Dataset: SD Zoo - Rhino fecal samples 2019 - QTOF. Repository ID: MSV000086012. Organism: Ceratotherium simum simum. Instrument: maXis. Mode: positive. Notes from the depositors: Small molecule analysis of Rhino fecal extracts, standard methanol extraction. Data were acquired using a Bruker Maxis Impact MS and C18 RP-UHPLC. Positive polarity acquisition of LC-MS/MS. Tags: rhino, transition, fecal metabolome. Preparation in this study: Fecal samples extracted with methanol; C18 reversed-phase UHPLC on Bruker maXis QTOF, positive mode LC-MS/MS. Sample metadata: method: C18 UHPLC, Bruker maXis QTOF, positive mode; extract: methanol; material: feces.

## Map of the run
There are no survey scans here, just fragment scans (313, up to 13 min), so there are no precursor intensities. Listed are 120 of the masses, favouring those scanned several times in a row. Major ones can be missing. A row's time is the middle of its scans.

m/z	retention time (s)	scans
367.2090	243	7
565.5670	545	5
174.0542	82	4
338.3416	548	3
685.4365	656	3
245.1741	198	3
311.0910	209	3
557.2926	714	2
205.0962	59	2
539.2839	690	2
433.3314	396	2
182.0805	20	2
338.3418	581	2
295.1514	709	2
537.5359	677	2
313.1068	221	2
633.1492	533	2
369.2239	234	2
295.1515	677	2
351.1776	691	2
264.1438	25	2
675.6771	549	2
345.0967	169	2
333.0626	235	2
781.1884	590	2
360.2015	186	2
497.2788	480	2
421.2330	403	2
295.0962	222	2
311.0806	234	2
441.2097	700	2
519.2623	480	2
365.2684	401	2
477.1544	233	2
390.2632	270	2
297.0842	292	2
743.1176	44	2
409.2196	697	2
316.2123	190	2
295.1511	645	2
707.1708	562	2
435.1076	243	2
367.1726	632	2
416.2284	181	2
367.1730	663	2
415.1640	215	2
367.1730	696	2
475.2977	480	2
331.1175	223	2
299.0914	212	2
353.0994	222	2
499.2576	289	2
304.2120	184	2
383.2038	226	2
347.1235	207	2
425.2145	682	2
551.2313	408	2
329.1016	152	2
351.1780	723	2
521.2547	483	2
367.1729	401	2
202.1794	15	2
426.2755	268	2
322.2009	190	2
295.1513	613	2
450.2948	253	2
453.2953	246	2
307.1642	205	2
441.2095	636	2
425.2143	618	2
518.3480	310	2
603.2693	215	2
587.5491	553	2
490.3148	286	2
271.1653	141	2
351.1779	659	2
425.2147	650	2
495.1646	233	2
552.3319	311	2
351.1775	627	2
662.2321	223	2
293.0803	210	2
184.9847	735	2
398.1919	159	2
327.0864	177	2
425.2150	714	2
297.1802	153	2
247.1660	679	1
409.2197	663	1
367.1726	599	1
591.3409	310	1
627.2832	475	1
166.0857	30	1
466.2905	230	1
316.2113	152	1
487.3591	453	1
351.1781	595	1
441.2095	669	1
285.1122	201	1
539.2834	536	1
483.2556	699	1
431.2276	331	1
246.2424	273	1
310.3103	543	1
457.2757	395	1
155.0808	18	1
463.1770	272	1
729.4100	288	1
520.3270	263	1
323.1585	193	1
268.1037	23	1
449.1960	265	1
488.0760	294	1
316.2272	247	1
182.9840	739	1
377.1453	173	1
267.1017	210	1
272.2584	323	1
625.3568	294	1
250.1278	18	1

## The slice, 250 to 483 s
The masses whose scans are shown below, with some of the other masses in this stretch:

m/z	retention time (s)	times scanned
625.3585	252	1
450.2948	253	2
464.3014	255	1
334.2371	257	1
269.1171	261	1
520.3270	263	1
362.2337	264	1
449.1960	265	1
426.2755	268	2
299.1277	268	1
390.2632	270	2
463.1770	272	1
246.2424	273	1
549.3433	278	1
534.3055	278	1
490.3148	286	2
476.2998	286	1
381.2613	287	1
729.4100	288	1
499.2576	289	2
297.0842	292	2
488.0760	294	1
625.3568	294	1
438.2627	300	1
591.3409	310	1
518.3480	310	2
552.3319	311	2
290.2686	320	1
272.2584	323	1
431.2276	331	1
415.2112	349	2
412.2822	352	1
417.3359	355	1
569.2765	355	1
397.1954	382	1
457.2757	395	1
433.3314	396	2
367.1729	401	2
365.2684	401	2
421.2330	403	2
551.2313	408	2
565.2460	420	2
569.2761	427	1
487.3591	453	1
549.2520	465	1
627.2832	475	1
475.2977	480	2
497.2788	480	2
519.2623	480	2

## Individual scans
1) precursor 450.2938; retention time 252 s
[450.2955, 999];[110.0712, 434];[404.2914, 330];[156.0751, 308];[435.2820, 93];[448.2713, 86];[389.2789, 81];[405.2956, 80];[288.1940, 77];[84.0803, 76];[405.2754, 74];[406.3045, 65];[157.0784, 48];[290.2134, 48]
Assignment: Ion formula probably C24H40N3O5+. This scan alone may not settle the call. Estimated probability 0.83.
Peaks:
  84.0803: C5H10N+
  110.0712: C5H8N3+
  156.0751: C6H10N3O2+
  288.1940: C18H26NO2+
  389.2789: C23H37N2O3+ (CH3NO2 lost)
  406.3045: C23H40N3O3+ (CO2 lost)
  450.2955: C24H40N3O5+ precursor

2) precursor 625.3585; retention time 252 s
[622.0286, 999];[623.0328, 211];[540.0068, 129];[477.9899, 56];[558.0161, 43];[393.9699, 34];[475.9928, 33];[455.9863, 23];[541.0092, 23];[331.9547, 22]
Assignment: The ion is C34H49N4O7+. This scan alone may not settle the call. Some main peaks are unassigned, so the spectrum may be mixed.

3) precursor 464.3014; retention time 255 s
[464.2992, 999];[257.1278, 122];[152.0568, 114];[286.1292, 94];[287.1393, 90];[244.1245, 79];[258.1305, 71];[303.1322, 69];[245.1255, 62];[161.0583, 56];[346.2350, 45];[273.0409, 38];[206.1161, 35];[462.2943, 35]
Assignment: Ion formula probably C26H42NO6+. This scan alone may not settle the call.

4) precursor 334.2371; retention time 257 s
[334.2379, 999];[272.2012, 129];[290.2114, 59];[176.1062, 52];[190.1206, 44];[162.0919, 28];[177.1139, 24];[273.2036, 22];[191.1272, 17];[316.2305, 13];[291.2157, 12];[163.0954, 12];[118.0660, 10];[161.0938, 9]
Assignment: Likely formula C20H31NO3 ([M+H]+, ion C20H32NO3+). Estimated probability 0.84.
Peaks:
  161.0938: C11H13O+
  176.1062: C11H14NO+
  190.1206: C12H16NO+
  272.2012: C18H26NO+ (C2H6O2 lost)
  290.2114: C18H28NO2+ (C2H4O lost)
  334.2379: C20H32NO3+ precursor

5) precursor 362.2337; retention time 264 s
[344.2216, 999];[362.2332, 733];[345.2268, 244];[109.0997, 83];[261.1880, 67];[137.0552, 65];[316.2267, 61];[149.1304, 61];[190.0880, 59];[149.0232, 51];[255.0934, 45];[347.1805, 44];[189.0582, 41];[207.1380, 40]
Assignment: Likely formula C21H31NO4 ([M+H]+, ion C21H32NO4+). Estimated probability 0.76.
Peaks:
  109.0997: C8H13+
  149.0232: C8H5O3+
  149.1304: C11H17+
  316.2267: C20H30NO2+ (CH2O2 lost)
  344.2216: C21H30NO3+ (H2O lost)
  362.2332: C21H32NO4+ precursor

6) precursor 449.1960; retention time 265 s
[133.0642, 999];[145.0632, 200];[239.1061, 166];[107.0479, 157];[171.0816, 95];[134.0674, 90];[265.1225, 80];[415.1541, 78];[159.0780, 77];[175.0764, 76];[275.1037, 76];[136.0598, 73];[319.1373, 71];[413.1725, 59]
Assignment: Likely formula C27H28O6 ([M+H]+, ion C27H29O6+). Estimated probability 0.86.
Peaks:
  107.0479: C7H7O+
  133.0642: C9H9O+
  145.0632: C10H9O+
  159.0780: C11H11O+
  239.1061: C16H15O2+
  265.1225: C18H17O2+
  275.1037: C19H15O2+
  413.1725: C27H25O4+ (2 H2O lost)
  415.1541: C26H23O5+

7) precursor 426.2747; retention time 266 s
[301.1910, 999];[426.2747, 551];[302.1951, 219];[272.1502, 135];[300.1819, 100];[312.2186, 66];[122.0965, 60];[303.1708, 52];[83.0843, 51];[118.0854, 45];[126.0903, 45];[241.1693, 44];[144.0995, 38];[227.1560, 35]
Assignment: Ion formula probably C25H36N3O3+. Estimated probability 0.69.
Peaks:
  83.0843: C6H11+
  118.0854: C5H12NO2+
  122.0965: C8H12N+
  126.0903: C7H12NO+
  241.1693: C16H21N2+
  303.1708: C22H23O+
  426.2747: C25H36N3O3+ precursor

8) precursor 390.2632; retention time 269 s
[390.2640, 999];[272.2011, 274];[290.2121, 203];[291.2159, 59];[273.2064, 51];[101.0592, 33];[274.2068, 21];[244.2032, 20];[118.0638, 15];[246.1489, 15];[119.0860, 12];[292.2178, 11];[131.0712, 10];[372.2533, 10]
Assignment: Likely formula C23H35NO4 ([M+H]+, ion C23H36NO4+).

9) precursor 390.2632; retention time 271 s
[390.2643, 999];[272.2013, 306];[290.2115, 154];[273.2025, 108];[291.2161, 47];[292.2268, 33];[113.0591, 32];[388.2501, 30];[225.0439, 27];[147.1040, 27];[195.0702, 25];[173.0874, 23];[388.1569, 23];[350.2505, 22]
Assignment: Likely formula C23H35NO4 ([M+H]+, ion C23H36NO4+). Estimated probability 0.77.
Peaks:
  113.0591: C6H9O2+
  272.2013: C18H26NO+
  290.2115: C18H28NO2+
  292.2268: C18H30NO2+ (C5H6O2 lost)
  390.2643: C23H36NO4+ precursor

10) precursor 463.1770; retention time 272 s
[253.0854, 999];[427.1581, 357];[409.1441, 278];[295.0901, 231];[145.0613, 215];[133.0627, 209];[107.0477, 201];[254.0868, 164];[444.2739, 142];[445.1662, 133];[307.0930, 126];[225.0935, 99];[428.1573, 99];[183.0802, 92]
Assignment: The ion is C27H27O7+. This scan alone may not settle the call. Estimated probability 0.91.
Peaks:
  107.0477: C7H7O+
  133.0627: C9H9O+
  183.0802: C13H11O+
  225.0935: C8H17O7+
  253.0854: C16H13O3+
  307.0930: C19H15O4+

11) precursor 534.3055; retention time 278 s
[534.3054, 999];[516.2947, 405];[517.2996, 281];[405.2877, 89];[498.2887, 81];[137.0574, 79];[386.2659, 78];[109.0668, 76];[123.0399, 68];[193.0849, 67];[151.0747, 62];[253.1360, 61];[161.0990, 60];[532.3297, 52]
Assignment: Ion formula probably C30H40N5O4+. Another ion of the same compound would help confirm this. Estimated probability 0.61.
Peaks:
  123.0399: C2H7N2O4+
  151.0747: C9H11O2+
  193.0849: C11H13O3+
  386.2659: C24H36NO3+
  405.2877: C27H37N2O+
  516.2947: C30H38N5O3+ (H2O lost)
  534.3054: C30H40N5O4+ precursor

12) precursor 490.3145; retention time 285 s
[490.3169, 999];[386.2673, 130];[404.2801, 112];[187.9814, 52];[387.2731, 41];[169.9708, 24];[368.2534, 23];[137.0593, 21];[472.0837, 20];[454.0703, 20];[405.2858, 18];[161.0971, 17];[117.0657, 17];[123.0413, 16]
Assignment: Ion formula probably C28H44NO6+. This scan alone may not settle the call.

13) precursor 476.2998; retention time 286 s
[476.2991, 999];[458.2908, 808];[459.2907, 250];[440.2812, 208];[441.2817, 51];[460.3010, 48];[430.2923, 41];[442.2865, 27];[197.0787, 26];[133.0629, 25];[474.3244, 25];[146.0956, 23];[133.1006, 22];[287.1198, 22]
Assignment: Likely formula C27H41NO6 ([M+H]+, ion C27H42NO6+).

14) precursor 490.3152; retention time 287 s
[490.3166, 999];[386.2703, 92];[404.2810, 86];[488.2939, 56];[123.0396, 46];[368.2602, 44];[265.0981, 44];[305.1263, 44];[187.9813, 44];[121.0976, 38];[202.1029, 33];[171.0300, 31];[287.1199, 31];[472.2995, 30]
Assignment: Ion formula probably C28H44NO6+. This scan alone may not settle the call.

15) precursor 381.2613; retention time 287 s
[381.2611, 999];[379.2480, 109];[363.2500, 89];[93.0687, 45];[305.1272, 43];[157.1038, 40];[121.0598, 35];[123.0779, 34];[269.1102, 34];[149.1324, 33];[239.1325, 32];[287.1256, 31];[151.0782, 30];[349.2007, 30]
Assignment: Ion formula probably C22H37O5+. This scan alone may not settle the call.

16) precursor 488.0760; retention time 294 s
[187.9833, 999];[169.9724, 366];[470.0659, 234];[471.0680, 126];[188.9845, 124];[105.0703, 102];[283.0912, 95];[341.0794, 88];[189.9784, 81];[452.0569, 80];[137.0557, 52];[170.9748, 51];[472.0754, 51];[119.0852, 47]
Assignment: Ion formula probably C22H22N3O4S3+. Estimated probability 0.57.
Peaks:
  105.0703: C8H9+
  119.0852: C9H11+
  137.0557: C3H9N2O4+
  169.9724: C6H4NOS2+
  187.9833: C6H6NO2S2+
  341.0794: C19H17O4S+
  470.0659: C22H20N3O3S3+ (H2O lost)

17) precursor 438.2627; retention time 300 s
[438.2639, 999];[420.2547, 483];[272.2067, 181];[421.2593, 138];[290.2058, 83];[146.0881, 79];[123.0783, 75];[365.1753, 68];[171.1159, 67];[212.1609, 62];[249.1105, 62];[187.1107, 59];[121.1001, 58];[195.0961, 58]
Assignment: Ion formula probably C27H36NO4+. This scan alone may not settle the call.

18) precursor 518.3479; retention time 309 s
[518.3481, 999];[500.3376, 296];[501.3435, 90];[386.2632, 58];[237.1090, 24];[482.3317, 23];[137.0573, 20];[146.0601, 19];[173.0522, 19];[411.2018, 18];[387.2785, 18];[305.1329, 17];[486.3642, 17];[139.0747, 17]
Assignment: Ion formula probably C30H48NO6+. This scan alone may not settle the call. Estimated probability 0.72.
Peaks:
  137.0573: C8H9O2+
  139.0747: C8H11O2+
  146.0601: C9H8NO+
  237.1090: C13H17O4+
  305.1329: C17H21O5+
  500.3376: C30H46NO5+ (H2O lost)
  518.3481: C30H48NO6+ precursor

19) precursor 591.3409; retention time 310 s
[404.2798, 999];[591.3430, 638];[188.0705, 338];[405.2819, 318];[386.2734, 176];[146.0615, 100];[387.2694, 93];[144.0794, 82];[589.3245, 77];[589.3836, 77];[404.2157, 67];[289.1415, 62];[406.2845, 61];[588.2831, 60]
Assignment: Likely formula C35H46N2O6 ([M+H]+, ion C35H47N2O6+). Estimated probability 0.73.
Peaks:
  144.0794: C10H10N+
  188.0705: C11H10NO2+
  289.1415: C17H21O4+
  387.2694: C21H39O6+
  591.3430: C35H47N2O6+ precursor

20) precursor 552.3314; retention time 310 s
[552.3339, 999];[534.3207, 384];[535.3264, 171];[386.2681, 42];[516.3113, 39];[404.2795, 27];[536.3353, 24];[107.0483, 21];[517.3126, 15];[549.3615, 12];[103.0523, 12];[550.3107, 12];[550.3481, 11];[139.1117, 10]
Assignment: Precursor loses H2O to 534.3207. Candidate ion formulas, none certain: C33H46NO6+, score 0.84; C28H51NNaO6S+, score 0.15. Assuming C33H46NO6+: peaks explained: 534.3207 C33H44NO5+, 516.3113 C33H42NO4+, 404.2795 C24H38NO4+, 386.2681 C24H36NO3+, 107.0483 C7H7O+. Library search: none.

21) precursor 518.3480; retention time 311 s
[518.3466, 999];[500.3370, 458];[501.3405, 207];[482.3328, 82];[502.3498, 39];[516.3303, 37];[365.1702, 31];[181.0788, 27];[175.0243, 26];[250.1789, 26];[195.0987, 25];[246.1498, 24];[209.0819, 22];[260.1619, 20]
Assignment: Ion formula probably C30H48NO6+. This scan alone may not settle the call. Estimated probability 0.71.
Peaks:
  195.0987: C11H15O3+
  250.1789: C15H24NO2+
  260.1619: C16H22NO2+
  500.3370: C30H46NO5+ (H2O lost)
  518.3466: C30H48NO6+ precursor

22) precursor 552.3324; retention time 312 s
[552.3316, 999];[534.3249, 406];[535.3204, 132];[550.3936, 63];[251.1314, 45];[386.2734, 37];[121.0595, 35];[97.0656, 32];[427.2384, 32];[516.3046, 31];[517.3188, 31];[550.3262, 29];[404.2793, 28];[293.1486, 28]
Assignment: Ion formula probably C33H46NO6+. This scan alone may not settle the call.

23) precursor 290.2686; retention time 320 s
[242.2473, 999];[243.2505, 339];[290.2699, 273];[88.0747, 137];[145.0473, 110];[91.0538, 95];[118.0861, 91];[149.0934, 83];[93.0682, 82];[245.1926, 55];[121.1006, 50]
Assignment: Likely formula C16H35NO3 ([M+H]+, ion C16H36NO3+). Estimated probability 0.79. Class: Organonitrogen compounds.
Peaks:
  88.0747: C4H10NO+
  91.0538: C7H7+
  93.0682: C7H9+
  118.0861: C5H12NO2+
  121.1006: C9H13+
  242.2473: C15H32NO+ (CH4O2 lost)
  290.2699: C16H36NO3+ precursor
Chance of each structure for C16H35NO3 [M+H]+:
  46% N,N-bis(2-hydroxyethyl)dodecan-1-amine oxide, CCCCCCCCCCCC[N+]([O-])(CCO)CCO
  54% something else

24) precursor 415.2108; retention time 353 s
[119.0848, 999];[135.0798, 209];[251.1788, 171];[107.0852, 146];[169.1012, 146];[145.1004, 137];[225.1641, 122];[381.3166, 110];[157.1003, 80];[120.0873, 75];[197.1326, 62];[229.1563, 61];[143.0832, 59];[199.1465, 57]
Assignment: Ion formula probably C24H31O6+. Estimated probability 0.80.
Peaks:
  107.0852: C8H11+
  119.0848: C9H11+
  135.0798: C9H11O+
  143.0832: C11H11+
  145.1004: C11H13+
  157.1003: C12H13+
  169.1012: C13H13+
  197.1326: C15H17+
  199.1465: C15H19+
  225.1641: C17H21+
  229.1563: C16H21O+
  251.1788: C19H23+

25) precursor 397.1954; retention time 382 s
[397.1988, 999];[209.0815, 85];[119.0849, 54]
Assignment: Ion formula probably C22H30NaO5+. This scan alone may not settle the call.

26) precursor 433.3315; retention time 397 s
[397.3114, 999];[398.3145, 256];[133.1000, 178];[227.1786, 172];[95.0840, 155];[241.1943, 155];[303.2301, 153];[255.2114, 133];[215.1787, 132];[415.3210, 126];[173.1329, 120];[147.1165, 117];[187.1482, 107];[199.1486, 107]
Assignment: The ion is C27H45O4+.

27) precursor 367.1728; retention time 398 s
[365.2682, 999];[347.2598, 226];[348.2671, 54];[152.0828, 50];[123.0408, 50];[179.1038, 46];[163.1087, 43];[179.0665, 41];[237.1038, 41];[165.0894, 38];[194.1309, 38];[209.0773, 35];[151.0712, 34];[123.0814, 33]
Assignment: Ion formula probably C17H28NaO7+. This spectrum alone may not be enough to confirm it. Some main peaks are unassigned, so the spectrum may be mixed.

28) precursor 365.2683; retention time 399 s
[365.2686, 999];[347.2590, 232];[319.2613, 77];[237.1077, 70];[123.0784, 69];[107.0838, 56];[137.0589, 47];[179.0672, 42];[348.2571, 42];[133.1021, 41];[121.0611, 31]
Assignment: Ion formula probably C22H37O4+. This scan alone may not settle the call.

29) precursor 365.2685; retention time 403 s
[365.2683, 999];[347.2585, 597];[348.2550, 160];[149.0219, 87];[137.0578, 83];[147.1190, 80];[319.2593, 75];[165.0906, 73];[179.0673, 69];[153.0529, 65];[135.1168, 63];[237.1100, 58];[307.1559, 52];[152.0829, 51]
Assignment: Likely formula C22H36O4 ([M+H]+, ion C22H37O4+). Estimated probability 0.77.
Peaks:
  135.1168: C10H15+
  137.0578: C8H9O2+
  149.0219: C8H5O3+
  153.0529: C8H9O3+
  165.0906: C10H13O2+
  179.0673: C10H11O3+
  237.1100: C13H17O4+
  319.2593: C21H35O2+ (CH2O2 lost)
  347.2585: C22H35O3+ (H2O lost)
  365.2683: C22H37O4+ precursor
Chance of each structure for C22H36O4 [M+H]+:
  7% 6-dodecanoyl-2,2,4,4-tetramethylcyclohexane-1,3,5-trione, CCCCCCCCCCCC(=O)C1C(=O)C(C)(C)C(=O)C(C)(C)C1=O
  3% 2,4-dihydroxy-6-pentadecylbenzoic acid, CCCCCCCCCCCCCCCc1cc(O)cc(O)c1C(=O)O
  90% something else

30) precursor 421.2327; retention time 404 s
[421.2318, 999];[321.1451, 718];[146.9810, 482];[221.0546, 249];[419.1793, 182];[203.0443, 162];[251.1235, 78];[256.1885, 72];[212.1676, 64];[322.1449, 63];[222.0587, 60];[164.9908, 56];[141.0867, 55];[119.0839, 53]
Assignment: Likely formula C18H39O7P ([M+Na]+, ion C18H39NaO7P+).

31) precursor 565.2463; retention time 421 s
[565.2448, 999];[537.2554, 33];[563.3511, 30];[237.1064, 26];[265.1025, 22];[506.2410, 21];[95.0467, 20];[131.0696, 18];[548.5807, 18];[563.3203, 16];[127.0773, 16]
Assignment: Ion formula probably C33H33N4O5+. This scan alone may not settle the call.

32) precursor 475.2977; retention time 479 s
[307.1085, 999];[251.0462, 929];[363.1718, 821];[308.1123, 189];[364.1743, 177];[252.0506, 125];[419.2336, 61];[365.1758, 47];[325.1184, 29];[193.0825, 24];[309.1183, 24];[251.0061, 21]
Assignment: Likely formula C28H43O4P ([M+H]+, ion C28H44O4P+). Estimated probability 0.90. Class: Organic phosphoric acids and derivatives.
Peaks:
  307.1085: C16H20O4P+
  363.1718: C20H28O4P+
  419.2336: C24H36O4P+ (C4H8 lost)

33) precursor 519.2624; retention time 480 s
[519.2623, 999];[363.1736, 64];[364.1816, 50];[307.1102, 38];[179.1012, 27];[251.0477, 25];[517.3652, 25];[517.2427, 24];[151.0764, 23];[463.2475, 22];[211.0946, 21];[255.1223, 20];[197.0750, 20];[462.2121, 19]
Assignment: Elutes with scan 32, and the two masses fit one molecule, C28H43O4P, as [M+H]+ there and [M+2Na-H]+ here. Going by this scan only: Ion formula probably C24H40N4NaO5S+. Another ion of the same compound would help confirm this. Estimated probability 0.56.
Peaks:
  151.0764: C6H15O2S+
  307.1102: C15H19N2O3S+
  519.2623: C24H40N4NaO5S+ precursor

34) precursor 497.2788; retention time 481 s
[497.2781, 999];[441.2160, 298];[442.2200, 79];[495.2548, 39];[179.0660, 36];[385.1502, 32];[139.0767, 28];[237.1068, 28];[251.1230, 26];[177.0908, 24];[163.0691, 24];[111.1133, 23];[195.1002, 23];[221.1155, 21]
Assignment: Elutes with scan 32, and together they fit one molecule, C28H43O4P, as [M+H]+ there and [M+Na]+ here. Tentatively bis(2,4-ditert-butylphenyl) hydrogen phosphate, CC(C)(C)c1ccc(OP(=O)(O)Oc2ccc(C(C)(C)C)cc2C(C)(C)C)c(C(C)(C)C)c1 (C28H43O4P, [M+Na]+). Estimated probability 0.52. Class: Organic phosphoric acids and derivatives. Another ion of the same compound would help confirm this.
Peaks:
  385.1502: C20H27NaO4P+
  441.2160: C24H35NaO4P+ (C4H8 lost)
  497.2781: C28H43NaO4P+ precursor

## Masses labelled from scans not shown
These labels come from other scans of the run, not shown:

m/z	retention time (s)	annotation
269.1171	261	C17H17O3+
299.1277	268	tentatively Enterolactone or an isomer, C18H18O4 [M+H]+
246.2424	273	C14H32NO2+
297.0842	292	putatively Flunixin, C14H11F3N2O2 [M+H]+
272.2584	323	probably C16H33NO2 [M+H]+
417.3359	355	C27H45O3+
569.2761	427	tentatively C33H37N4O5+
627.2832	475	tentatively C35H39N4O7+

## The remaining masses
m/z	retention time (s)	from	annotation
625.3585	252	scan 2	probably C34H49N4O7+ (the spectrum may be mixed)
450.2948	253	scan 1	tentatively C24H40N3O5+
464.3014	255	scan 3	tentatively C26H42NO6+
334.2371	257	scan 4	probably C20H31NO3 [M+H]+
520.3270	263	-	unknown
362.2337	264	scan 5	probably C21H31NO4 [M+H]+
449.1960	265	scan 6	probably C27H28O6 [M+H]+
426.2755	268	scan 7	tentatively C25H36N3O3+
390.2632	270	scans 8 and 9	probably C23H35NO4 [M+H]+
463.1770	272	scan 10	probably C27H27O7+
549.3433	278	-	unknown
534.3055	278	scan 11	tentatively C30H40N5O4+
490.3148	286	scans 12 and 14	tentatively C28H44NO6+
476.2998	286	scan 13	probably C27H41NO6 [M+H]+
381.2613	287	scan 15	tentatively C22H37O5+
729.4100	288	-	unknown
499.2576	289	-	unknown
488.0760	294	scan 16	tentatively C22H22N3O4S3+
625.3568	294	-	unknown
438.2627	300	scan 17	tentatively C27H36NO4+
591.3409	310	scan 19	probably C35H46N2O6 [M+H]+
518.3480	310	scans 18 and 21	tentatively C30H48NO6+
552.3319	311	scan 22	tentatively C33H46NO6+
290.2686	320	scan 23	probably C16H35NO3 [M+H]+
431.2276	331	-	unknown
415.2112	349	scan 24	tentatively C24H31O6+
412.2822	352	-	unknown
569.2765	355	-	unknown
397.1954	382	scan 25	tentatively C22H30NaO5+
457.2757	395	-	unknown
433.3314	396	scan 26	probably C27H45O4+
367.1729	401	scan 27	tentatively C17H28NaO7+ (the spectrum may be mixed)
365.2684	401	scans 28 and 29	probably C22H36O4 [M+H]+
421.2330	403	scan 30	probably C18H39O7P [M+Na]+
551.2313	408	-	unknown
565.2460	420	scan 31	tentatively C33H33N4O5+
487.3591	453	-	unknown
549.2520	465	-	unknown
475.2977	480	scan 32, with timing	probably [M+H]+ of the molecule that gives 497.2788 (C28H43O4P), usually a lab contaminant
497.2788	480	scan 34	tentatively bis(2,4-ditert-butylphenyl) hydrogen phosphate, C28H43O4P [M+Na]+, usually a lab contaminant
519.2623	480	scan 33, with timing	tentatively C24H40N4NaO5S+, though it may just be [M+2Na-H]+ of the molecule that gives 497.2788 (C28H43O4P), usually a lab contaminant

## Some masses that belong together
- At 480 s, 2 masses probably come from one molecule, tentatively bis(2,4-ditert-butylphenyl) hydrogen phosphate (C28H43O4P), usually a lab contaminant: 497.2788 [M+Na]+ and 475.2977 [M+H]+.